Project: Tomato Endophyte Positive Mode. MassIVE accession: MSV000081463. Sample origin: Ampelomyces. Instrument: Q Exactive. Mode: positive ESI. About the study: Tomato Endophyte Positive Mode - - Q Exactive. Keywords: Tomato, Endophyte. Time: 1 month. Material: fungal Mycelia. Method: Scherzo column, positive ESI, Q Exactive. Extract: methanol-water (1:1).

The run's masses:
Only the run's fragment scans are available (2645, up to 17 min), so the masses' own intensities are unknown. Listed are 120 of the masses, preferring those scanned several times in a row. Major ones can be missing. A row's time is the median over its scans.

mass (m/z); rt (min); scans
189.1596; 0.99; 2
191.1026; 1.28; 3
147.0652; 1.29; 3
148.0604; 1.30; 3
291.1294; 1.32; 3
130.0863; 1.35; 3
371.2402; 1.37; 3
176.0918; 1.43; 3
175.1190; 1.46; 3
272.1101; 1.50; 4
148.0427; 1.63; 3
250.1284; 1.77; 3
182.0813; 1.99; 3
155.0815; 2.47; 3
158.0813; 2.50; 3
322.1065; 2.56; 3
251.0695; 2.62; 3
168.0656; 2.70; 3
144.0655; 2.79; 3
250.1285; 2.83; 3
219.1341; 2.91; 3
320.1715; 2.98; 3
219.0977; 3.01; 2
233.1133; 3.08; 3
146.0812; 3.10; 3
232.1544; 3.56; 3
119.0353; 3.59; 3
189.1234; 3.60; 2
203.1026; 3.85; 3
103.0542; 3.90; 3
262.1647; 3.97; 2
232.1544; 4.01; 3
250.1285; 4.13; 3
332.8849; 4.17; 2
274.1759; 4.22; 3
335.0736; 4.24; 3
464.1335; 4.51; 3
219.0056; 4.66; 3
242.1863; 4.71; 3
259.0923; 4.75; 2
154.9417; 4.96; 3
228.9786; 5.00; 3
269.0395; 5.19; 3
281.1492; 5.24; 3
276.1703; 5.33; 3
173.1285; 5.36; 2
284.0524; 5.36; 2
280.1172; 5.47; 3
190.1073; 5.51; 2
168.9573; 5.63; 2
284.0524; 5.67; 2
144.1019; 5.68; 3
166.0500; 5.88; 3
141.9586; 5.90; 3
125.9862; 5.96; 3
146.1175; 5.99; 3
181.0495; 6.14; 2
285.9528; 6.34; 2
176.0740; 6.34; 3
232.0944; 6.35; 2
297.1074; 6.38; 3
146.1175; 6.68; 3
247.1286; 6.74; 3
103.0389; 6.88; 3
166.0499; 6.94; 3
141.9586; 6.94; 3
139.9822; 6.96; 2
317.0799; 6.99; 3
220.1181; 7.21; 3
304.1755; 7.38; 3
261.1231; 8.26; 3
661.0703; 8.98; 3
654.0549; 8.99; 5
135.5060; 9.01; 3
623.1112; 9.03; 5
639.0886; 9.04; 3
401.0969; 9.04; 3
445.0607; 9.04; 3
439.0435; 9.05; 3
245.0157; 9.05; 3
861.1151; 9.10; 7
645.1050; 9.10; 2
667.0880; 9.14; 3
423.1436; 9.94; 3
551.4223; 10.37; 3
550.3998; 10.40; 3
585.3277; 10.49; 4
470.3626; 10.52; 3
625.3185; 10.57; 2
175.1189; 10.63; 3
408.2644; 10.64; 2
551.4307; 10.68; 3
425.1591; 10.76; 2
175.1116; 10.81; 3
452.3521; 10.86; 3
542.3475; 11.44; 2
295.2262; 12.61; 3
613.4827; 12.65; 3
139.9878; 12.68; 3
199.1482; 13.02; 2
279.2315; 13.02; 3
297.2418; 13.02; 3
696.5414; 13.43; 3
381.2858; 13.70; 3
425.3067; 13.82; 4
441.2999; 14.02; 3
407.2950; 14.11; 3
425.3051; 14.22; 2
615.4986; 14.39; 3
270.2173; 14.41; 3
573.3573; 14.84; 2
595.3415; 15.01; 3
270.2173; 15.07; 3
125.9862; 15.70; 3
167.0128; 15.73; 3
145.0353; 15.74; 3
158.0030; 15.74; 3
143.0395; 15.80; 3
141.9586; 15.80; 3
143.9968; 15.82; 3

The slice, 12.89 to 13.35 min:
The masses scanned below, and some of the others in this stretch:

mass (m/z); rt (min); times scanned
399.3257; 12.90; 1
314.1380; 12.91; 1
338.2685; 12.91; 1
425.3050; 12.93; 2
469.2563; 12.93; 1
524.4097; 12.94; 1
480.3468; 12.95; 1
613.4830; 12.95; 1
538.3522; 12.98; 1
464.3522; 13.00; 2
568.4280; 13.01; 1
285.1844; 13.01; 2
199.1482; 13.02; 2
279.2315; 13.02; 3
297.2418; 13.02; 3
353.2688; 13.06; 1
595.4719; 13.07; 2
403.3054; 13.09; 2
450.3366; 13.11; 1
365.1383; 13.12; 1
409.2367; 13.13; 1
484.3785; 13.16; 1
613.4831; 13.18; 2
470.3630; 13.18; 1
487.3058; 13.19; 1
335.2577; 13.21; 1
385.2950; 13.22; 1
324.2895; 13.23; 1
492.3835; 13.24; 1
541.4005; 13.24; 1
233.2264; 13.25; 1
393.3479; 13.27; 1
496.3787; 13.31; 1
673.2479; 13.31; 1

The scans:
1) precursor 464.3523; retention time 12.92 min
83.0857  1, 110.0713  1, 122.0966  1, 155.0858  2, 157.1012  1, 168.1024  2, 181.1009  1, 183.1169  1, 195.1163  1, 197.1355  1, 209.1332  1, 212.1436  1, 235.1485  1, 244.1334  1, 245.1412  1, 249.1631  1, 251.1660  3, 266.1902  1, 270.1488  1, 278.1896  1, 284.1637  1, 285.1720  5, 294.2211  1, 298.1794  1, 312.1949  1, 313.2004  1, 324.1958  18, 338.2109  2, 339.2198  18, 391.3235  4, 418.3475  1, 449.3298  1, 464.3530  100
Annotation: Best formula C31H45NO2 as [M+H]+; not identified further.
Annotated peaks:
- 83.0857 C6H11+
- 122.0966 C8H12N+
- 155.0858 C12H11+
- 168.1024 C9H14NO2+
- 183.1169 C14H15+
- 209.1332 C16H17+
- 235.1485 C18H19+
- 244.1334 C15H18NO2+
- 251.1660 C18H21N+•
- 266.1902 C19H24N+
- 270.1488 C17H20NO2+
- 284.1637 C18H22NO2+
- 285.1720 C18H23NO2+•
- 294.2211 C21H28N+
- 312.1949 C20H26NO2+
- 324.1958 C21H26NO2+
- 338.2109 C22H28NO2+
- 339.2198 C22H29NO2+•
- 391.3235 C28H41N+•
- 464.3530 C31H46NO2+ precursor

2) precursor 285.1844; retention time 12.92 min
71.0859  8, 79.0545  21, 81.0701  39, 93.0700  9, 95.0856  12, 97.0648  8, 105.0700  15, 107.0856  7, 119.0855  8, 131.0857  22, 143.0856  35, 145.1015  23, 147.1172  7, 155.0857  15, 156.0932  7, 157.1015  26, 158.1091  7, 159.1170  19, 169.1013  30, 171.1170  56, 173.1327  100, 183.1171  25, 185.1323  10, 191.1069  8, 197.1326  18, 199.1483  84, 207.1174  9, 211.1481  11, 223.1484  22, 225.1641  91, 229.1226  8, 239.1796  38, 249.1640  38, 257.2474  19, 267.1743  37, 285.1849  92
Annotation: Composition C19H25O2+; not identified further.
Annotated peaks:
- 71.0859 C5H11+
- 79.0545 C6H7+
- 81.0701 C6H9+
- 93.0700 C7H9+
- 95.0856 C7H11+
- 97.0648 C6H9O+
- 105.0700 C8H9+
- 107.0856 C8H11+
- 119.0855 C9H11+
- 131.0857 C10H11+
- 143.0856 C11H11+
- 145.1015 C11H13+
- 147.1172 C11H15+
- 155.0857 C12H11+
- 157.1015 C12H13+
- 159.1170 C12H15+
- 169.1013 C13H13+
- 171.1170 C13H15+
- 173.1327 C13H17+
- 183.1171 C14H15+
- 185.1323 C14H17+
- 191.1069 C12H15O2+ (loss of C7H10)
- 197.1326 C15H17+ (loss of C4H8O2)
- 199.1483 C15H19+ (loss of C4H6O2)
- 207.1174 C16H15+
- 211.1481 C16H19+ (loss of C3H6O2)
- 223.1484 C17H19+ (loss of C2H6O2)
- 225.1641 C17H21+ (loss of C2H4O2)
- 229.1226 C15H17O2+ (loss of C4H8)
- 239.1796 C18H23+ (loss of CH2O2)
- 249.1640 C19H21+ (loss of 2 H2O)
- 267.1743 C19H23O+ (loss of H2O)
- 285.1849 C19H25O2+ precursor
Structure candidates for C19H28O4 [M+H-2H2O]+, most likely first:
- Monacolin J, CC1C=C2C=CC(C)C(CCC3CC(O)CC(=O)O3)C2C(O)C1: 23%
- none of these: 77%

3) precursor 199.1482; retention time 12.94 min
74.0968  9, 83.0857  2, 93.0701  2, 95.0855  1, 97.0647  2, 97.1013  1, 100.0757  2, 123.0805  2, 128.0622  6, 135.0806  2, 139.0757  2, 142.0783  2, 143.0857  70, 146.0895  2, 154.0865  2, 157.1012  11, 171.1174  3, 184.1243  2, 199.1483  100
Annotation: Composition C15H19+; not identified further.
Annotated peaks:
- 143.0857 C11H11+ (loss of C4H8)
- 157.1012 C12H13+ (loss of C3H6)
- 199.1483 C15H19+ precursor

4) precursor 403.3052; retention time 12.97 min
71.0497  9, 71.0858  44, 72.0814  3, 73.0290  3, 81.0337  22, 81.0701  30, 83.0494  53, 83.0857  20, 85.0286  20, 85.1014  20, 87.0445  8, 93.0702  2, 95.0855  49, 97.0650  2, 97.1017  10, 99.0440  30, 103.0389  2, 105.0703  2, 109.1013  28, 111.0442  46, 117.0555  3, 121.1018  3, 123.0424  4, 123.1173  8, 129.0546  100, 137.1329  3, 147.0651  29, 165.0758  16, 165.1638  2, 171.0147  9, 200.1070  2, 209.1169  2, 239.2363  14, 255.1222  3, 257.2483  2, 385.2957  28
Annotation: C22H43O6+; most likely C22H42O6 as [M+H]+. No structure assigned.
Annotated peaks:
- 71.0497 C4H7O+
- 71.0858 C5H11+
- 81.0337 C5H5O+
- 81.0701 C6H9+
- 83.0494 C5H7O+
- 83.0857 C6H11+
- 85.0286 C4H5O2+
- 85.1014 C6H13+
- 87.0445 C4H7O2+
- 95.0855 C7H11+
- 97.1017 C7H13+
- 99.0440 C5H7O2+
- 109.1013 C8H13+
- 111.0442 C6H7O2+
- 123.1173 C9H15+
- 129.0546 C6H9O3+
- 147.0651 C6H11O4+
- 165.0758 C6H13O5+
- 239.2363 C16H31O+
- 385.2957 C22H41O5+ (loss of H2O)
Structure candidates, most likely first:
- Span 40, CCCCCCCCCCCCCCCC(=O)OCC(O)C1OCC(O)C1O as [M+H]+: 28%
- CCCCCCCCCCCCCCCC(=O)OC(CO)C(O)C(O)C(O)CO as [M+H-H2O]+: 18%
- CCCCCCCCCCCCCCCC(=O)OC(C(O)CO)C(O)C(O)CO as [M+H-H2O]+: 18%
- 2,3,4,5,6-pentahydroxyhexyl hexadecanoate, CCCCCCCCCCCCCCCC(=O)OCC(O)C(O)C(O)C(O)CO as [M+H-H2O]+: 10%
- none of these: 26%

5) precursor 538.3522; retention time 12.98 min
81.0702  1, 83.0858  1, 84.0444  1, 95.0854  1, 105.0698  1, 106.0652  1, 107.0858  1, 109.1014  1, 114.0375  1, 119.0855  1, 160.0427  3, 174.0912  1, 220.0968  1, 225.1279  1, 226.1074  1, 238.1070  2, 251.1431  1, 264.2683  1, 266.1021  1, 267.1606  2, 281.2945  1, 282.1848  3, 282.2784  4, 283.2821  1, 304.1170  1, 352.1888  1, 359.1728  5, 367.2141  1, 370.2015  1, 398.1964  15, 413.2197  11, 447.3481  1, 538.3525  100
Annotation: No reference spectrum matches. Formula candidates: C33H48NO5+ 0.57. Under C33H48NO5+: assigned product ions: 398.1964 C23H28NO5+, 282.2784 C18H36NO+, 282.1848 C19H24NO+, 266.1021 C13H16NO5+, 264.2683 C18H34N+, 251.1431 C18H19O+, 238.1070 C12H16NO4+, 225.1279 C16H17O+, 220.0968 C12H14NO3+, 174.0912 C11H12NO+, 119.0855 C9H11+, 109.1014 C8H13+, 106.0652 C7H8N+, 105.0698 C8H9+, 95.0854 C7H11+, 84.0444 C4H6NO+, 83.0858 C6H11+, 81.0702 C6H9+.

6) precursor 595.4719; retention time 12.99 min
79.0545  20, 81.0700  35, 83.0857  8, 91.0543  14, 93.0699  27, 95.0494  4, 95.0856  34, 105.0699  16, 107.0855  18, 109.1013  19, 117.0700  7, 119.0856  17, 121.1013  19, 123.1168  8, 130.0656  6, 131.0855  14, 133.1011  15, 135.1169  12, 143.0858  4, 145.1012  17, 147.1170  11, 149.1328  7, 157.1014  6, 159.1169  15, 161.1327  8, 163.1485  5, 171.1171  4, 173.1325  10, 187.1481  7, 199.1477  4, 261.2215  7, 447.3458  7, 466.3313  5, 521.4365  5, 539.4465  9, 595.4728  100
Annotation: Composition C39H63O4+; not identified further.
Annotated peaks:
- 79.0545 C6H7+
- 81.0700 C6H9+
- 83.0857 C6H11+
- 91.0543 C7H7+
- 93.0699 C7H9+
- 95.0494 C6H7O+
- 95.0856 C7H11+
- 105.0699 C8H9+
- 107.0855 C8H11+
- 109.1013 C8H13+
- 117.0700 C9H9+
- 119.0856 C9H11+
- 121.1013 C9H13+
- 123.1168 C9H15+
- 131.0855 C10H11+
- 133.1011 C10H13+
- 135.1169 C10H15+
- 143.0858 C11H11+
- 145.1012 C11H13+
- 147.1170 C11H15+
- 149.1328 C11H17+
- 157.1014 C12H13+
- 159.1169 C12H15+
- 161.1327 C12H17+
- 163.1485 C12H19+
- 171.1171 C13H15+
- 173.1325 C13H17+
- 187.1481 C14H19+
- 199.1477 C15H19+
- 261.2215 C18H29O+
- 447.3458 C28H47O4+
- 521.4365 C36H57O2+ (loss of C3H6O2)
- 539.4465 C36H59O3+ (loss of C3H4O)
- 595.4728 C39H63O4+ precursor

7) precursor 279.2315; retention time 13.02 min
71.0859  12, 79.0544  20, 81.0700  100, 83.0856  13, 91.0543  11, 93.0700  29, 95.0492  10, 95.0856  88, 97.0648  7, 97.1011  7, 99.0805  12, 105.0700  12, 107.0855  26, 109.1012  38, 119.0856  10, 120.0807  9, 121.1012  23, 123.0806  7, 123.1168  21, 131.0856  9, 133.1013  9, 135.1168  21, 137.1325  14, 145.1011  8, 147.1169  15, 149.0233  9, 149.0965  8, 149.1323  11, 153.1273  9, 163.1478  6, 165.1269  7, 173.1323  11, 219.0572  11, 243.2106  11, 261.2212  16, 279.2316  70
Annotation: Composition C18H31O2+; not identified further. Likely class: Fatty Acyls.
Annotated peaks:
- 71.0859 C5H11+
- 79.0544 C6H7+
- 81.0700 C6H9+
- 83.0856 C6H11+
- 91.0543 C7H7+
- 93.0700 C7H9+
- 95.0492 C6H7O+
- 95.0856 C7H11+
- 97.0648 C6H9O+
- 97.1011 C7H13+
- 99.0805 C6H11O+
- 105.0700 C8H9+
- 107.0855 C8H11+
- 109.1012 C8H13+
- 119.0856 C9H11+
- 121.1012 C9H13+
- 123.0806 C8H11O+
- 123.1168 C9H15+
- 131.0856 C10H11+
- 133.1013 C10H13+
- 135.1168 C10H15+
- 137.1325 C10H17+
- 145.1011 C11H13+
- 147.1169 C11H15+
- 149.0965 C10H13O+
- 149.1323 C11H17+
- 153.1273 C10H17O+
- 163.1478 C12H19+
- 165.1269 C11H17O+
- 243.2106 C18H27+ (loss of 2 H2O)
- 261.2212 C18H29O+ (loss of H2O)
- 279.2316 C18H31O2+ precursor

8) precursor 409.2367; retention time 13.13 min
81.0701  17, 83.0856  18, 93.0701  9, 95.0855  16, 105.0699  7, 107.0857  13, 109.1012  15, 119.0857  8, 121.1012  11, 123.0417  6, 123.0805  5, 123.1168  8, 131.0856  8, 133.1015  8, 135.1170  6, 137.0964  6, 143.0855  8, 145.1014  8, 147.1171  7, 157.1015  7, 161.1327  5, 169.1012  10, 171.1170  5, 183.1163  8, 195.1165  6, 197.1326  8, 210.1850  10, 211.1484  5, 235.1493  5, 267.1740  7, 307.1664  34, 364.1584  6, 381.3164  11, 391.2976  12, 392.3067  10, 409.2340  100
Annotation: Best ion formula, uncertain: C24H34NaO4+. This ion alone may not settle the call.
Annotated peaks:
- 81.0701 C6H9+
- 83.0856 C6H11+
- 93.0701 C7H9+
- 95.0855 C7H11+
- 105.0699 C8H9+
- 107.0857 C8H11+
- 109.1012 C8H13+
- 119.0857 C9H11+
- 121.1012 C9H13+
- 123.0417 C5H8NaO2+
- 123.0805 C8H11O+
- 123.1168 C9H15+
- 131.0856 C10H11+
- 133.1015 C10H13+
- 135.1170 C10H15+
- 137.0964 C9H13O+
- 143.0855 C11H11+
- 145.1014 C11H13+
- 147.1171 C11H15+
- 157.1015 C12H13+
- 161.1327 C12H17+
- 169.1012 C13H13+
- 171.1170 C13H15+
- 183.1163 C14H15+
- 195.1165 C15H15+
- 197.1326 C15H17+
- 211.1484 C16H19+
- 235.1493 C18H19+
- 267.1740 C19H23O+
- 307.1664 C19H24NaO2+
- 409.2340 C24H34NaO4+ precursor

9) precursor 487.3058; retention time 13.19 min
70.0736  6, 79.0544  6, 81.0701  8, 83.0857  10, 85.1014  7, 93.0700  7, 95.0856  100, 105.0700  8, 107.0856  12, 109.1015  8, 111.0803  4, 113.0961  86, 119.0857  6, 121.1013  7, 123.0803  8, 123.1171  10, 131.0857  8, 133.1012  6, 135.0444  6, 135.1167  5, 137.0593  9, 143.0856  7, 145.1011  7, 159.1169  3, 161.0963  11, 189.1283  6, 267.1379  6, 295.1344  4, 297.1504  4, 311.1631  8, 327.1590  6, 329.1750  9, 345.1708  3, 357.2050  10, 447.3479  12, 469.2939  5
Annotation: Precursor ion composition C29H43O6+; no structure assigned.
Annotated peaks:
- 79.0544 C6H7+
- 81.0701 C6H9+
- 83.0857 C6H11+
- 85.1014 C6H13+
- 93.0700 C7H9+
- 95.0856 C7H11+
- 105.0700 C8H9+
- 107.0856 C8H11+
- 109.1015 C8H13+
- 111.0803 C7H11O+
- 113.0961 C7H13O+
- 119.0857 C9H11+
- 121.1013 C9H13+
- 123.0803 C8H11O+
- 123.1171 C9H15+
- 131.0857 C10H11+
- 133.1012 C10H13+
- 135.0444 C8H7O2+
- 135.1167 C10H15+
- 137.0593 C8H9O2+
- 143.0856 C11H11+
- 145.1011 C11H13+
- 161.0963 C11H13O+
- 189.1283 C13H17O+
- 267.1379 C18H19O2+
- 311.1631 C20H23O3+
- 327.1590 C20H23O4+
- 329.1750 C20H25O4+
- 357.2050 C22H29O4+
- 469.2939 C29H41O5+ (loss of H2O)

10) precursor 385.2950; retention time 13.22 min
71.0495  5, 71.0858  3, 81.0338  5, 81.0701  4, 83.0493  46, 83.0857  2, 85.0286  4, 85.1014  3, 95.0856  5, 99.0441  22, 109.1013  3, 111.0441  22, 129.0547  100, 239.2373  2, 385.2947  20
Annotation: Composition C22H41O5+; not identified further.
Annotated peaks:
- 71.0495 C4H7O+
- 81.0338 C5H5O+
- 81.0701 C6H9+
- 83.0493 C5H7O+
- 85.0286 C4H5O2+
- 95.0856 C7H11+
- 99.0441 C5H7O2+
- 111.0441 C6H7O2+
- 129.0547 C6H9O3+
- 385.2947 C22H41O5+ precursor

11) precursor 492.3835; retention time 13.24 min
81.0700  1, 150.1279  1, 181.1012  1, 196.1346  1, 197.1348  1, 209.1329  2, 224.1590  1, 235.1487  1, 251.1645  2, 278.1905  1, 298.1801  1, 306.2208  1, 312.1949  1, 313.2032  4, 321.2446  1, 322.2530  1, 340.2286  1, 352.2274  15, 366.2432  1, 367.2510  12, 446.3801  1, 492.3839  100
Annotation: Best ion formula, uncertain: C33H50NO2+.
Annotated peaks:
- 150.1279 C10H16N+
- 181.1012 C14H13+
- 209.1329 C16H17+
- 235.1487 C18H19+
- 278.1905 C20H24N+
- 298.1801 C19H24NO2+
- 306.2208 C22H28N+
- 313.2032 C20H27NO2+•
- 322.2530 C23H32N+
- 340.2286 C22H30NO2+
- 352.2274 C23H30NO2+
- 366.2432 C24H32NO2+
- 367.2510 C24H33NO2+•
- 446.3801 C32H48N+ (loss of CH2O2)
- 492.3839 C33H50NO2+ precursor

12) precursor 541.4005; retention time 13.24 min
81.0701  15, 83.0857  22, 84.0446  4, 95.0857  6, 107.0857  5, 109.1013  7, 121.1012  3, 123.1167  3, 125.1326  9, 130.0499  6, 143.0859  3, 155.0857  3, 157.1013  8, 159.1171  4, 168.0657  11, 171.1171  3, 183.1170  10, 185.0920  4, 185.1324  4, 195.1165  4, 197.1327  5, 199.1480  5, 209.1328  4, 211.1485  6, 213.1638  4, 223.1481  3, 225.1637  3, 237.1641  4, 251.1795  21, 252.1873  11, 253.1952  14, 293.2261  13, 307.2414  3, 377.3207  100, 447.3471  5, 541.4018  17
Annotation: Best ion formula, uncertain: C33H53N2O4+.
Annotated peaks:
- 81.0701 C6H9+
- 83.0857 C6H11+
- 95.0857 C7H11+
- 107.0857 C8H11+
- 109.1013 C8H13+
- 125.1326 C9H17+
- 130.0499 C5H8NO3+
- 157.1013 C12H13+
- 168.0657 C8H10NO3+
- 183.1170 C14H15+
- 185.1324 C14H17+
- 195.1165 C15H15+
- 197.1327 C15H17+
- 199.1480 C15H19+
- 211.1485 C16H19+
- 237.1641 C18H21+
- 251.1795 C19H23+
- 252.1873 C19H24+•
- 253.1952 C19H25+
- 293.2261 C22H29+
- 377.3207 C28H41+
- 447.3471 C28H47O4+ (loss of C5H6N2)
- 541.4018 C33H53N2O4+ precursor

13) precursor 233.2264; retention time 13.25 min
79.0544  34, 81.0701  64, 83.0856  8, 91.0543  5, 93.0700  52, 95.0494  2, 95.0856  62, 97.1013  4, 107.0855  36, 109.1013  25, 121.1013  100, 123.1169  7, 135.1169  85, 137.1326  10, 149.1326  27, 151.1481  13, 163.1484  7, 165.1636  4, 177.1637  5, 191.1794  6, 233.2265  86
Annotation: Composition C17H29+; not identified further.
Annotated peaks:
- 79.0544 C6H7+
- 81.0701 C6H9+
- 83.0856 C6H11+
- 91.0543 C7H7+
- 93.0700 C7H9+
- 95.0856 C7H11+
- 107.0855 C8H11+
- 109.1013 C8H13+
- 121.1013 C9H13+
- 123.1169 C9H15+
- 135.1169 C10H15+ (loss of C7H14)
- 137.1326 C10H17+ (loss of C7H12)
- 149.1326 C11H17+ (loss of C6H12)
- 151.1481 C11H19+ (loss of C6H10)
- 163.1484 C12H19+ (loss of C5H10)
- 165.1636 C12H21+ (loss of C5H8)
- 177.1637 C13H21+ (loss of C4H8)
- 191.1794 C14H23+ (loss of C3H6)
- 233.2265 C17H29+ precursor

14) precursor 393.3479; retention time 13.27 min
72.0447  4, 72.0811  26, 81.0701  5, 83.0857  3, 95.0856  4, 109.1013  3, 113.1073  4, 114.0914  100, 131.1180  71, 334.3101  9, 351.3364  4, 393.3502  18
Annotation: C24H45N2O2+; most likely C24H44N2O2 as [M+H]+. No structure assigned.
Annotated peaks:
- 72.0447 C3H6NO+
- 72.0811 C4H10N+
- 81.0701 C6H9+
- 95.0856 C7H11+
- 113.1073 C6H13N2+
- 114.0914 C6H12NO+
- 131.1180 C6H15N2O+
- 334.3101 C22H40NO+ (loss of C2H5NO)
- 393.3502 C24H45N2O2+ precursor

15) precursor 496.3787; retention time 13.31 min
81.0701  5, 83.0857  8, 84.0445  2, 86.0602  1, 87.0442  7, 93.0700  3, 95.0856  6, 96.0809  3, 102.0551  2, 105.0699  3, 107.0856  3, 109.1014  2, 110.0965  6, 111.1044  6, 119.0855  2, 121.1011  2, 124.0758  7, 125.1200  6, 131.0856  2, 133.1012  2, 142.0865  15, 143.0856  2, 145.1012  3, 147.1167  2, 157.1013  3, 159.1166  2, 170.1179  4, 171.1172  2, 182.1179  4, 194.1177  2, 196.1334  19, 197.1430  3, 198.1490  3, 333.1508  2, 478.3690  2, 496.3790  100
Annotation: Best ion formula, uncertain: C32H50NO3+.
Annotated peaks:
- 81.0701 C6H9+
- 83.0857 C6H11+
- 84.0445 C4H6NO+
- 86.0602 C4H8NO+
- 87.0442 C4H7O2+
- 93.0700 C7H9+
- 95.0856 C7H11+
- 96.0809 C6H10N+
- 102.0551 C4H8NO2+
- 105.0699 C8H9+
- 107.0856 C8H11+
- 109.1014 C8H13+
- 110.0965 C7H12N+
- 119.0855 C9H11+
- 121.1011 C9H13+
- 124.0758 C7H10NO+
- 131.0856 C10H11+
- 133.1012 C10H13+
- 142.0865 C7H12NO2+
- 143.0856 C11H11+
- 145.1012 C11H13+
- 147.1167 C11H15+
- 157.1013 C12H13+
- 159.1166 C12H15+
- 170.1179 C9H16NO2+
- 171.1172 C13H15+
- 182.1179 C10H16NO2+
- 194.1177 C11H16NO2+
- 196.1334 C11H18NO2+
- 198.1490 C11H20NO2+
- 478.3690 C32H48NO2+ (loss of H2O)
- 496.3790 C32H50NO3+ precursor

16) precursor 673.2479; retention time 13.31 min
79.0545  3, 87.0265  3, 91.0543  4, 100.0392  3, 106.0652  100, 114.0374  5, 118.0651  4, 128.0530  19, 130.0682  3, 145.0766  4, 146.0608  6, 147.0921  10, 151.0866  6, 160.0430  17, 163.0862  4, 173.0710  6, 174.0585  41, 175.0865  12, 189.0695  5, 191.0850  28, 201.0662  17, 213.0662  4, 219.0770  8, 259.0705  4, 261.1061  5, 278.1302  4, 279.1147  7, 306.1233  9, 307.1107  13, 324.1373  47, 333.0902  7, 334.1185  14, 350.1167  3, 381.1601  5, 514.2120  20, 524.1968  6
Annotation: [M+H]+ of C31H40N6O7S2; a weak lead is CC1(C)SC(CNC(=O)C(NC(=O)C(NC(=O)C(N)c2ccccc2)C2NC(C(=O)O)C(C)(C)S2)c2ccccc2)NC1C(=O)O or something close to it.
Annotated peaks:
- 91.0543 C7H7+
- 106.0652 C7H8N+
- 114.0374 C5H8NS+
- 118.0651 C8H8N+
- 128.0530 C6H10NS+
- 146.0608 C9H8NO+
- 147.0921 C9H11N2+
- 151.0866 C8H11N2O+
- 160.0430 C6H10NO2S+
- 163.0862 C9H11N2O+
- 173.0710 C10H9N2O+
- 174.0585 C7H12NO2S+
- 175.0865 C10H11N2O+
- 219.0770 C11H11N2O3+
- 261.1061 C14H17N2OS+
- 524.1968 C26H30N5O5S+
Structure candidates for C31H40N6O7S2 [M+H]+, most likely first:
- CC1(C)SC(CNC(=O)C(NC(=O)C(NC(=O)C(N)c2ccccc2)C2NC(C(=O)O)C(C)(C)S2)c2ccccc2)NC1C(=O)O: 41%
- none of these: 59%

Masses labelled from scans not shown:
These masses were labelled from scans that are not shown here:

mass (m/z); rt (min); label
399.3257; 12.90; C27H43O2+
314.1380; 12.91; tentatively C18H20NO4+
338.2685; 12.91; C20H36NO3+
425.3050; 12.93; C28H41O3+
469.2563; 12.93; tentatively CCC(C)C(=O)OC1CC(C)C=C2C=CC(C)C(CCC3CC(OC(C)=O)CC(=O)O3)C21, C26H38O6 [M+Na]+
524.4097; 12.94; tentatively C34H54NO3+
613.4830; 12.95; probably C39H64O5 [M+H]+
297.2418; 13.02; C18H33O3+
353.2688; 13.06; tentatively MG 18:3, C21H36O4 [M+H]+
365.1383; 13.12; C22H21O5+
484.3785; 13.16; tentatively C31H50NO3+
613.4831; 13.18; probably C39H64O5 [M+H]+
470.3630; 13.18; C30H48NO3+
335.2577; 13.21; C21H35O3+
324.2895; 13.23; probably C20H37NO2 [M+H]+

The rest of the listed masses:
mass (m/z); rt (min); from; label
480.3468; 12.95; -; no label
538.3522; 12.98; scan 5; no label
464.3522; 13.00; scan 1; probably C31H45NO2 [M+H]+
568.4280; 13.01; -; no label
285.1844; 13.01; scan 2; C19H25O2+
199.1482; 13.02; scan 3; C15H19+
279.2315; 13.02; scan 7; C18H31O2+
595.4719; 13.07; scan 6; C39H63O4+
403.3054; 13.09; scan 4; probably C22H42O6 [M+H]+
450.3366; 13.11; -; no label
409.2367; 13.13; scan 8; tentatively C24H34NaO4+
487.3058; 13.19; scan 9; C29H43O6+
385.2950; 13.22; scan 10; C22H41O5+
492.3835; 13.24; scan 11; tentatively C33H50NO2+
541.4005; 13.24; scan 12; tentatively C33H53N2O4+
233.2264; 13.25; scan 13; C17H29+
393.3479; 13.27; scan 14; probably C24H44N2O2 [M+H]+
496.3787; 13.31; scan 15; tentatively C32H50NO3+
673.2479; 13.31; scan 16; tentatively CC1(C)SC(CNC(=O)C(NC(=O)C(NC(=O)C(N)c2ccccc2)C2NC(C(=O)O)C(C)(C)S2)c2ccccc2)NC1C(=O)O or an isomer, C31H40N6O7S2 [M+H]+